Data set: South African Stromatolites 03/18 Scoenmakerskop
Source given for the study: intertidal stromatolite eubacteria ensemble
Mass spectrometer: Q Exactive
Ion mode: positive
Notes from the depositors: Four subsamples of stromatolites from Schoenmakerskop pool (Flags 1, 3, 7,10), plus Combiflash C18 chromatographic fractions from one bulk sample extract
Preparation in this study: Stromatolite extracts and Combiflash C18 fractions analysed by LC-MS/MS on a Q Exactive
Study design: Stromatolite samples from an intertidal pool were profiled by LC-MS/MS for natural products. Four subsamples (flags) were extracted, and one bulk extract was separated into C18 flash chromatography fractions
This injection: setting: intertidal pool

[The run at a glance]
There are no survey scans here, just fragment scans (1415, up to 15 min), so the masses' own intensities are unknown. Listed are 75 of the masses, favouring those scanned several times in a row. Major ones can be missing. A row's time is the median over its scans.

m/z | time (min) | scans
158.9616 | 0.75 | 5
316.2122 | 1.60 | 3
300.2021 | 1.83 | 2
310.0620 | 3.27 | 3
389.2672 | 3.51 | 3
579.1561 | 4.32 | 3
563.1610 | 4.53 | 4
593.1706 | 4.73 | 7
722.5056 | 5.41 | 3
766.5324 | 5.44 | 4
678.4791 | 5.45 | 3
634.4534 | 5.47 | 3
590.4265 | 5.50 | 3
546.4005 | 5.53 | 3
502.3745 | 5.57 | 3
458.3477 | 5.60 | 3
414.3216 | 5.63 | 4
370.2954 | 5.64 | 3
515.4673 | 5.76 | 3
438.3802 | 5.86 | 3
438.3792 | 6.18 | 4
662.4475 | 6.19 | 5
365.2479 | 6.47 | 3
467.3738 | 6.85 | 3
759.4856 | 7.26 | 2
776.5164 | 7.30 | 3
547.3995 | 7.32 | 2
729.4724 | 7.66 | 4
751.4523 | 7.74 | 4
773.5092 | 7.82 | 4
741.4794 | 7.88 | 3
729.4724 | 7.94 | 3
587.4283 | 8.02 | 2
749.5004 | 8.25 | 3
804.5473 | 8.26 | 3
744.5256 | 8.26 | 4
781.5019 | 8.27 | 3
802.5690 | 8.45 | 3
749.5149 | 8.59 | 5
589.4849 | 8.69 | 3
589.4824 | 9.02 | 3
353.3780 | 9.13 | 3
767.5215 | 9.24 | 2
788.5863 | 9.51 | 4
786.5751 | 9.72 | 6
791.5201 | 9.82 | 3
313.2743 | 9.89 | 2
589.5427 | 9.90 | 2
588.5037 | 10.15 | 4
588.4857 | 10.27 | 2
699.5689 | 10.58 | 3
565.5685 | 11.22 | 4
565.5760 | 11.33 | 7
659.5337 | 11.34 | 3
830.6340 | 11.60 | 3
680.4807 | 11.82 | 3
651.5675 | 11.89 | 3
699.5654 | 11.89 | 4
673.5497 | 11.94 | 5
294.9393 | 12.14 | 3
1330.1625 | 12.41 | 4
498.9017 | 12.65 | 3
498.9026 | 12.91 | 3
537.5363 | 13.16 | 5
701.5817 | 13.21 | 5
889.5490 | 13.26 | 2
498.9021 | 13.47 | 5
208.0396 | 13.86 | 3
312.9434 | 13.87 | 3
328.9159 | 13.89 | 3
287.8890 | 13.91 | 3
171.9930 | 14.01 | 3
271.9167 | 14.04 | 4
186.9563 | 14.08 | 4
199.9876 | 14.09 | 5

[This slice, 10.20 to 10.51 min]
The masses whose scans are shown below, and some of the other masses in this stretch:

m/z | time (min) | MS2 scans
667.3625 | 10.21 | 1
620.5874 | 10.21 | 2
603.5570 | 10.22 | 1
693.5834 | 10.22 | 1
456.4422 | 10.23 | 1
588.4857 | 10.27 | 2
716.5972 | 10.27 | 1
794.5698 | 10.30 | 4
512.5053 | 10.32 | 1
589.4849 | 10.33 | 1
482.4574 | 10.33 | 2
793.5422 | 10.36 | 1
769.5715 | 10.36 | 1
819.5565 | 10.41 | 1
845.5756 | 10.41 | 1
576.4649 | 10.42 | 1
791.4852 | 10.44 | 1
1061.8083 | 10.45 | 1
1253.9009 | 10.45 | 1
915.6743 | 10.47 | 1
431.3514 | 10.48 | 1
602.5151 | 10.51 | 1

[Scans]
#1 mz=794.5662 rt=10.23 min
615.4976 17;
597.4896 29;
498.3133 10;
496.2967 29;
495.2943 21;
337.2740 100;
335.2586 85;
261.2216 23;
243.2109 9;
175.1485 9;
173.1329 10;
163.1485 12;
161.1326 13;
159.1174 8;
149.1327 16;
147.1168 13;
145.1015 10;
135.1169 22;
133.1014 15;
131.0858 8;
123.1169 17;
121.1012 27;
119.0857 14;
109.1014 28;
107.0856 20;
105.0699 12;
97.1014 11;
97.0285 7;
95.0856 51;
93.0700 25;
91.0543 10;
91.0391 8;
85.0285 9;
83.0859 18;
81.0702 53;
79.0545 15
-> Tentative composition C45H81NO8P+.
Peak formulas, by exact mass: 79.0545 C6H7+; 81.0702 C6H9+; 83.0859 C6H11+; 85.0285 C4H5O2+; 91.0391 C3H7O3+; 91.0543 C7H7+; 93.0700 C7H9+; 95.0856 C7H11+; 97.0285 C5H5O2+; 97.1014 C7H13+; 105.0699 C8H9+; 107.0856 C8H11+; 109.1014 C8H13+; 119.0857 C9H11+; 121.1012 C9H13+; 123.1169 C9H15+; 131.0858 C10H11+; 133.1014 C10H13+; 135.1169 C10H15+; 145.1015 C11H13+; 147.1168 C11H15+; 149.1327 C11H17+; 159.1174 C12H15+; 161.1326 C12H17+; 163.1485 C12H19+; 173.1329 C13H17+; 175.1485 C13H19+; 243.2109 C18H27+; 261.2216 C18H29O+; 335.2586 C21H35O3+; 337.2740 C21H37O3+; 496.2967 C27H45O6P+•; 597.4896 C39H65O4+ (loss of C6H16NO4P); 615.4976 C39H67O5+ (loss of C6H14NO3P)

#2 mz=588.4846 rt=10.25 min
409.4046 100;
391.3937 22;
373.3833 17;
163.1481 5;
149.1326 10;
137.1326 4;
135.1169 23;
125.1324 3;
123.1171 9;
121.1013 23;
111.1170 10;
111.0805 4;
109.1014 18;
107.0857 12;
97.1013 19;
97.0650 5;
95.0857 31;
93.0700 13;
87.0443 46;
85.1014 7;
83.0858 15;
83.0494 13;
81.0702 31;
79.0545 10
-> C33H66NO7+; most likely C33H62O7 as [M+NH4]+. No structure assigned.
Peak formulas, by exact mass: 79.0545 C6H7+; 81.0702 C6H9+; 83.0494 C5H7O+; 83.0858 C6H11+; 85.1014 C6H13+; 87.0443 C4H7O2+; 93.0700 C7H9+; 95.0857 C7H11+; 97.0650 C6H9O+; 97.1013 C7H13+; 107.0857 C8H11+; 109.1014 C8H13+; 111.1170 C8H15+; 121.1013 C9H13+; 123.1171 C9H15+; 135.1169 C10H15+; 137.1326 C10H17+; 149.1326 C11H17+; 163.1481 C12H19+; 391.3937 C27H51O+ (loss of C6H15NO6); 409.4046 C27H53O2+ (loss of C6H13NO5)

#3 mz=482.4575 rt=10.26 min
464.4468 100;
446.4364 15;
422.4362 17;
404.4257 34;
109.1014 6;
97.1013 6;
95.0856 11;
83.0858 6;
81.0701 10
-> Tentatively the lipid Cer 30:1;O2 (C30H59NO3, [M+H]+).
Peak formulas, by exact mass: 81.0701 C6H9+; 83.0858 C6H11+; 95.0856 C7H11+; 97.1013 C7H13+; 109.1014 C8H13+; 404.4257 C28H54N+ (loss of C2H6O3); 422.4362 C28H56NO+ (loss of C2H4O2); 446.4364 C30H56NO+ (loss of 2 H2O); 464.4468 C30H58NO2+ (loss of H2O)

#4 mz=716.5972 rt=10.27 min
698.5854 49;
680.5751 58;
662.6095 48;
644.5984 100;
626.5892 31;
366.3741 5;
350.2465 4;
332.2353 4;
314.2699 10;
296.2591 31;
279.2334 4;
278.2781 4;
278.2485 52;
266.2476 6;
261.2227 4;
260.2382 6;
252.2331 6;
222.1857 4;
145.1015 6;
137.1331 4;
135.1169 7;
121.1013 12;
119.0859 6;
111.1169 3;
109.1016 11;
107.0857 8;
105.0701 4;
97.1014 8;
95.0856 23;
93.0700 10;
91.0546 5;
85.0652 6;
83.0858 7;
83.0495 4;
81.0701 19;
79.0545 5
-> Formula candidates: C48H78NO3+ 0.79. If C48H78NO3+: assigned ions: 698.5854 C48H76NO2+, 680.5751 C48H74NO+, 366.3741 C24H48NO+, 314.2699 C18H36NO3+, 296.2591 C18H34NO2+, 278.2485 C18H32NO+, 266.2476 C17H32NO+, 260.2382 C18H30N+, 252.2331 C16H30NO+, 145.1015 C11H13+, 135.1169 C10H15+, 121.1013 C9H13+, 119.0859 C9H11+, 109.1016 C8H13+, 107.0857 C8H11+, 97.1014 C7H13+, 95.0856 C7H11+, 93.0700 C7H9+, 91.0546 C7H7+, 85.0652 C5H9O+, 83.0858 C6H11+, 81.0701 C6H9+, 79.0545 C6H7+. Mass differences fit H2O to 698.5854, 2 H2O to 680.5751.

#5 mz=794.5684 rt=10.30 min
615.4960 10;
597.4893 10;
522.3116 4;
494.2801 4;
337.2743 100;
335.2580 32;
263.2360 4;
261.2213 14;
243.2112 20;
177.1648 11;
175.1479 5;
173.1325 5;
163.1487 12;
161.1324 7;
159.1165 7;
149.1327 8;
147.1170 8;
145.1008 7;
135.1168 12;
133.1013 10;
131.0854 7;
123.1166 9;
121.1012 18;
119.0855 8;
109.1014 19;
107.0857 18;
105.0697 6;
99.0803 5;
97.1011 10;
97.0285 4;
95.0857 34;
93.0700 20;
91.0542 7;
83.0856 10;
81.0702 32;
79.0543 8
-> Tentative composition C45H81NO8P+.
Peak formulas, by exact mass: 79.0543 C6H7+; 81.0702 C6H9+; 83.0856 C6H11+; 91.0542 C7H7+; 93.0700 C7H9+; 95.0857 C7H11+; 97.0285 C5H5O2+; 97.1011 C7H13+; 99.0803 C6H11O+; 105.0697 C8H9+; 107.0857 C8H11+; 109.1014 C8H13+; 119.0855 C9H11+; 121.1012 C9H13+; 123.1166 C9H15+; 131.0854 C10H11+; 133.1013 C10H13+; 135.1168 C10H15+; 145.1008 C11H13+; 147.1170 C11H15+; 149.1327 C11H17+; 159.1165 C12H15+; 161.1324 C12H17+; 163.1487 C12H19+; 173.1325 C13H17+; 175.1479 C13H19+; 177.1648 C13H21+; 243.2112 C18H27+; 261.2213 C18H29O+; 335.2580 C21H35O3+; 337.2743 C21H37O3+; 597.4893 C39H65O4+ (loss of C6H16NO4P)

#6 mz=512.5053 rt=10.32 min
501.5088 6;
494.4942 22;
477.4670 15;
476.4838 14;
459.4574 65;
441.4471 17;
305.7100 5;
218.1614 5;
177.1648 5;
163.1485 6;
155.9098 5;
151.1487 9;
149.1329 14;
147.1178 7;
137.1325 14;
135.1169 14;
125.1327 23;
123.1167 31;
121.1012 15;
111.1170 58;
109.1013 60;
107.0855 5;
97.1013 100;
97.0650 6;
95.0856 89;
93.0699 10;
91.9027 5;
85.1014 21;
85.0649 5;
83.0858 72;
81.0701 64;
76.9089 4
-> Tentative composition C32H66NO3+.
Peak formulas, by exact mass: 81.0701 C6H9+; 83.0858 C6H11+; 85.0649 C5H9O+; 85.1014 C6H13+; 93.0699 C7H9+; 95.0856 C7H11+; 97.0650 C6H9O+; 97.1013 C7H13+; 107.0855 C8H11+; 109.1013 C8H13+; 111.1170 C8H15+; 121.1012 C9H13+; 123.1167 C9H15+; 125.1327 C9H17+; 135.1169 C10H15+; 137.1325 C10H17+; 147.1178 C11H15+; 149.1329 C11H17+; 151.1487 C11H19+; 163.1485 C12H19+; 177.1648 C13H21+; 441.4471 C32H57+; 459.4574 C32H59O+ (loss of 2 H2O + NH3); 476.4838 C32H62NO+ (loss of 2 H2O); 477.4670 C32H61O2+ (loss of H2O + NH3); 494.4942 C32H64NO2+ (loss of H2O)

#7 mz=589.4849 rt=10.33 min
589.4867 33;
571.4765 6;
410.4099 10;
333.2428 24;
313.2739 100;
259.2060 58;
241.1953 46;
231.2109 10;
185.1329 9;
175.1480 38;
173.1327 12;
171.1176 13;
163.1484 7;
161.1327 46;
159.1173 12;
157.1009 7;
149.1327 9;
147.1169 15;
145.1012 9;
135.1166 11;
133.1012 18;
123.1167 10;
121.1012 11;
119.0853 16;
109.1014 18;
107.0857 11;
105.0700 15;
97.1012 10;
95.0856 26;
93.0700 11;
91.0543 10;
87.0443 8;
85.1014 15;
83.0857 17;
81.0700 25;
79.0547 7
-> C37H65O5+; most likely C37H64O5 as [M+H]+. No structure assigned. Class: Glycerolipids.
Peak formulas, by exact mass: 79.0547 C6H7+; 81.0700 C6H9+; 83.0857 C6H11+; 85.1014 C6H13+; 87.0443 C4H7O2+; 91.0543 C7H7+; 93.0700 C7H9+; 95.0856 C7H11+; 97.1012 C7H13+; 105.0700 C8H9+; 107.0857 C8H11+; 109.1014 C8H13+; 119.0853 C9H11+; 121.1012 C9H13+; 123.1167 C9H15+; 133.1012 C10H13+; 135.1166 C10H15+; 145.1012 C11H13+; 147.1169 C11H15+; 149.1327 C11H17+; 157.1009 C12H13+; 159.1173 C12H15+; 161.1327 C12H17+; 163.1484 C12H19+; 171.1176 C13H15+; 173.1327 C13H17+; 175.1480 C13H19+; 185.1329 C14H17+; 231.2109 C17H27+; 241.1953 C18H25+; 259.2060 C18H27O+; 313.2739 C19H37O3+; 333.2428 C21H33O3+; 589.4867 C37H65O5+ precursor

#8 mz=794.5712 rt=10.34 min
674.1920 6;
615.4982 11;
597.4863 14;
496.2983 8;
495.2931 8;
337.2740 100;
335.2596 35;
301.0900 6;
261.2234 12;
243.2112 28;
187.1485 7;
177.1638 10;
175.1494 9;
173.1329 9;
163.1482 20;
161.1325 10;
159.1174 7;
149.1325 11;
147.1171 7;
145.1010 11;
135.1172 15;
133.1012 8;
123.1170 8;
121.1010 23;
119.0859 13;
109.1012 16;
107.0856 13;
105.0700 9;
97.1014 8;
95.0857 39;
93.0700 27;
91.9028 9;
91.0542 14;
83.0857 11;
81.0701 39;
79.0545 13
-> Tentative composition C45H81NO8P+.
Peak formulas, by exact mass: 79.0545 C6H7+; 81.0701 C6H9+; 83.0857 C6H11+; 91.0542 C7H7+; 93.0700 C7H9+; 95.0857 C7H11+; 97.1014 C7H13+; 105.0700 C8H9+; 107.0856 C8H11+; 109.1012 C8H13+; 119.0859 C9H11+; 121.1010 C9H13+; 123.1170 C9H15+; 133.1012 C10H13+; 135.1172 C10H15+; 145.1010 C11H13+; 147.1171 C11H15+; 149.1325 C11H17+; 159.1174 C12H15+; 161.1325 C12H17+; 163.1482 C12H19+; 173.1329 C13H17+; 177.1638 C13H21+; 187.1485 C14H19+; 243.2112 C18H27+; 335.2596 C21H35O3+; 337.2740 C21H37O3+; 615.4982 C39H67O5+ (loss of C6H14NO3P)

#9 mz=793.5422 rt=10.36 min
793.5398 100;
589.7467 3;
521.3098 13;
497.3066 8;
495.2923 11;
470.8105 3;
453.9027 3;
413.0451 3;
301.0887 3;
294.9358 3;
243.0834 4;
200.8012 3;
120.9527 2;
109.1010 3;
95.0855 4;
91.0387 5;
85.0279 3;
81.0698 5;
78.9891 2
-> Fragments with one fitting formula: 109.1010 C8H13+, 95.0855 C7H11+, 91.0387 C3H7O3+, 85.0279 C4H5O2+, 81.0698 C6H9+.

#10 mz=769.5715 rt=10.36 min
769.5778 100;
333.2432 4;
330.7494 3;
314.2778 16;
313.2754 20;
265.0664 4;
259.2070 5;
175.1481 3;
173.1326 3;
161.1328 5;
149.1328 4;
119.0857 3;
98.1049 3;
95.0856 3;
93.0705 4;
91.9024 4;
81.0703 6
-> Fragments with one fitting formula: 173.1326 C13H17+, 161.1328 C12H17+, 149.1328 C11H17+, 119.0857 C9H11+, 95.0856 C7H11+, 93.0705 C7H9+, 81.0703 C6H9+.

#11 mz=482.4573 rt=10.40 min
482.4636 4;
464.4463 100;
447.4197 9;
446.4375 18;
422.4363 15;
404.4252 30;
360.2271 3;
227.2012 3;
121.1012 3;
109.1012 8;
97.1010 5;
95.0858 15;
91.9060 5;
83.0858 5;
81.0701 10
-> Tentatively the lipid Cer 30:1;O2 (C30H59NO3, [M+H]+).
Peak formulas, by exact mass: 81.0701 C6H9+; 83.0858 C6H11+; 95.0858 C7H11+; 97.1010 C7H13+; 109.1012 C8H13+; 404.4252 C28H54N+ (loss of C2H6O3); 422.4363 C28H56NO+ (loss of C2H4O2); 446.4375 C30H56NO+ (loss of 2 H2O); 447.4197 C30H55O2+ (loss of H2O + NH3); 464.4463 C30H58NO2+ (loss of H2O)

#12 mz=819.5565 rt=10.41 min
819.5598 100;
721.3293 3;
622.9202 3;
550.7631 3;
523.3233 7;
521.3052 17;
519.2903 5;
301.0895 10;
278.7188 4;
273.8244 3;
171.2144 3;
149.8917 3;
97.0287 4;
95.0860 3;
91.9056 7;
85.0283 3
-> Fragments with one fitting formula: 97.0287 C5H5O2+, 95.0860 C7H11+, 85.0283 C4H5O2+.

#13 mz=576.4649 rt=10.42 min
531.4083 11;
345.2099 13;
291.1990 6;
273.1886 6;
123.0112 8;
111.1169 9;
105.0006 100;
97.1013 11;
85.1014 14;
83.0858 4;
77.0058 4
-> C32H66NO5S+; most likely C32H62O5S as [M+NH4]+. No structure assigned.
Peak formulas, by exact mass: 77.0058 C2H5OS+; 85.1014 C6H13+; 97.1013 C7H13+; 105.0006 C3H5O2S+; 111.1169 C8H15+; 123.0112 C3H7O3S+; 273.1886 C15H29O2S+; 291.1990 C15H31O3S+; 531.4083 C30H59O5S+ (loss of C2H7N)

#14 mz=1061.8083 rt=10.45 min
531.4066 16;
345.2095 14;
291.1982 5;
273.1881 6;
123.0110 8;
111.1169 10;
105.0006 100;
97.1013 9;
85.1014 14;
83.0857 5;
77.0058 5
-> Tentative composition C60H117O10S2+.
Peak formulas, by exact mass: 77.0058 C2H5OS+; 83.0857 C6H11+; 85.1014 C6H13+; 97.1013 C7H13+; 105.0006 C3H5O2S+; 111.1169 C8H15+; 123.0110 C3H7O3S+; 273.1881 C15H29O2S+; 291.1982 C15H31O3S+; 345.2095 C18H33O4S+

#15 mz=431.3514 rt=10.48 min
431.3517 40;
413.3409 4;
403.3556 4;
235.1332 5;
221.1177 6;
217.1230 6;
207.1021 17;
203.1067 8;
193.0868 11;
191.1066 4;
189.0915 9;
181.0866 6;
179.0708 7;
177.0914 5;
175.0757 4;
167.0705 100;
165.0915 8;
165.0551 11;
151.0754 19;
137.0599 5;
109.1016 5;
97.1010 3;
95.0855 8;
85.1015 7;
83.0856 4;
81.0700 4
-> Composition C28H47O3+; not identified further.
Peak formulas, by exact mass: 83.0856 C6H11+; 85.1015 C6H13+; 95.0855 C7H11+; 109.1016 C8H13+; 137.0599 C8H9O2+; 151.0754 C9H11O2+; 165.0551 C9H9O3+; 165.0915 C10H13O2+; 167.0705 C9H11O3+; 177.0914 C11H13O2+; 179.0708 C10H11O3+; 181.0866 C10H13O3+; 189.0915 C12H13O2+; 193.0868 C11H13O3+; 203.1067 C13H15O2+; 207.1021 C12H15O3+; 217.1230 C14H17O2+; 221.1177 C13H17O3+; 235.1332 C14H19O3+ (loss of C14H28); 431.3517 C28H47O3+ precursor

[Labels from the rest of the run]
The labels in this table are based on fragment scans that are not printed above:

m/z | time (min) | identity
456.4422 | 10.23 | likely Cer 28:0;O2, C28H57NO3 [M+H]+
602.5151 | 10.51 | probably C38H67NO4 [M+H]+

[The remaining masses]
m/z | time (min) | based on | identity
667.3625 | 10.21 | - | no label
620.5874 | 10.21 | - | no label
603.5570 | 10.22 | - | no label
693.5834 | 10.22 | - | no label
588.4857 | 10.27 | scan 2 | probably C33H62O7 [M+NH4]+
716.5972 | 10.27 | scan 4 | no label
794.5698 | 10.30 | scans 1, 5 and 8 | tentatively C45H81NO8P+
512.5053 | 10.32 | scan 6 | tentatively C32H66NO3+
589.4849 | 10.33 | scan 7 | probably C37H64O5 [M+H]+
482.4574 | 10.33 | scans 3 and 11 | tentatively Cer 30:1;O2, C30H59NO3 [M+H]+
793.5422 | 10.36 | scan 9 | no label
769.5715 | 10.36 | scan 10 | no label
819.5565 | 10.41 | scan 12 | no label
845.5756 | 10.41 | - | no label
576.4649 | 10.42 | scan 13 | probably C32H62O5S [M+NH4]+
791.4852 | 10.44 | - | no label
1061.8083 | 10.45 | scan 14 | tentatively C60H117O10S2+
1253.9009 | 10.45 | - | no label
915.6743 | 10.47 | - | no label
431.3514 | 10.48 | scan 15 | C28H47O3+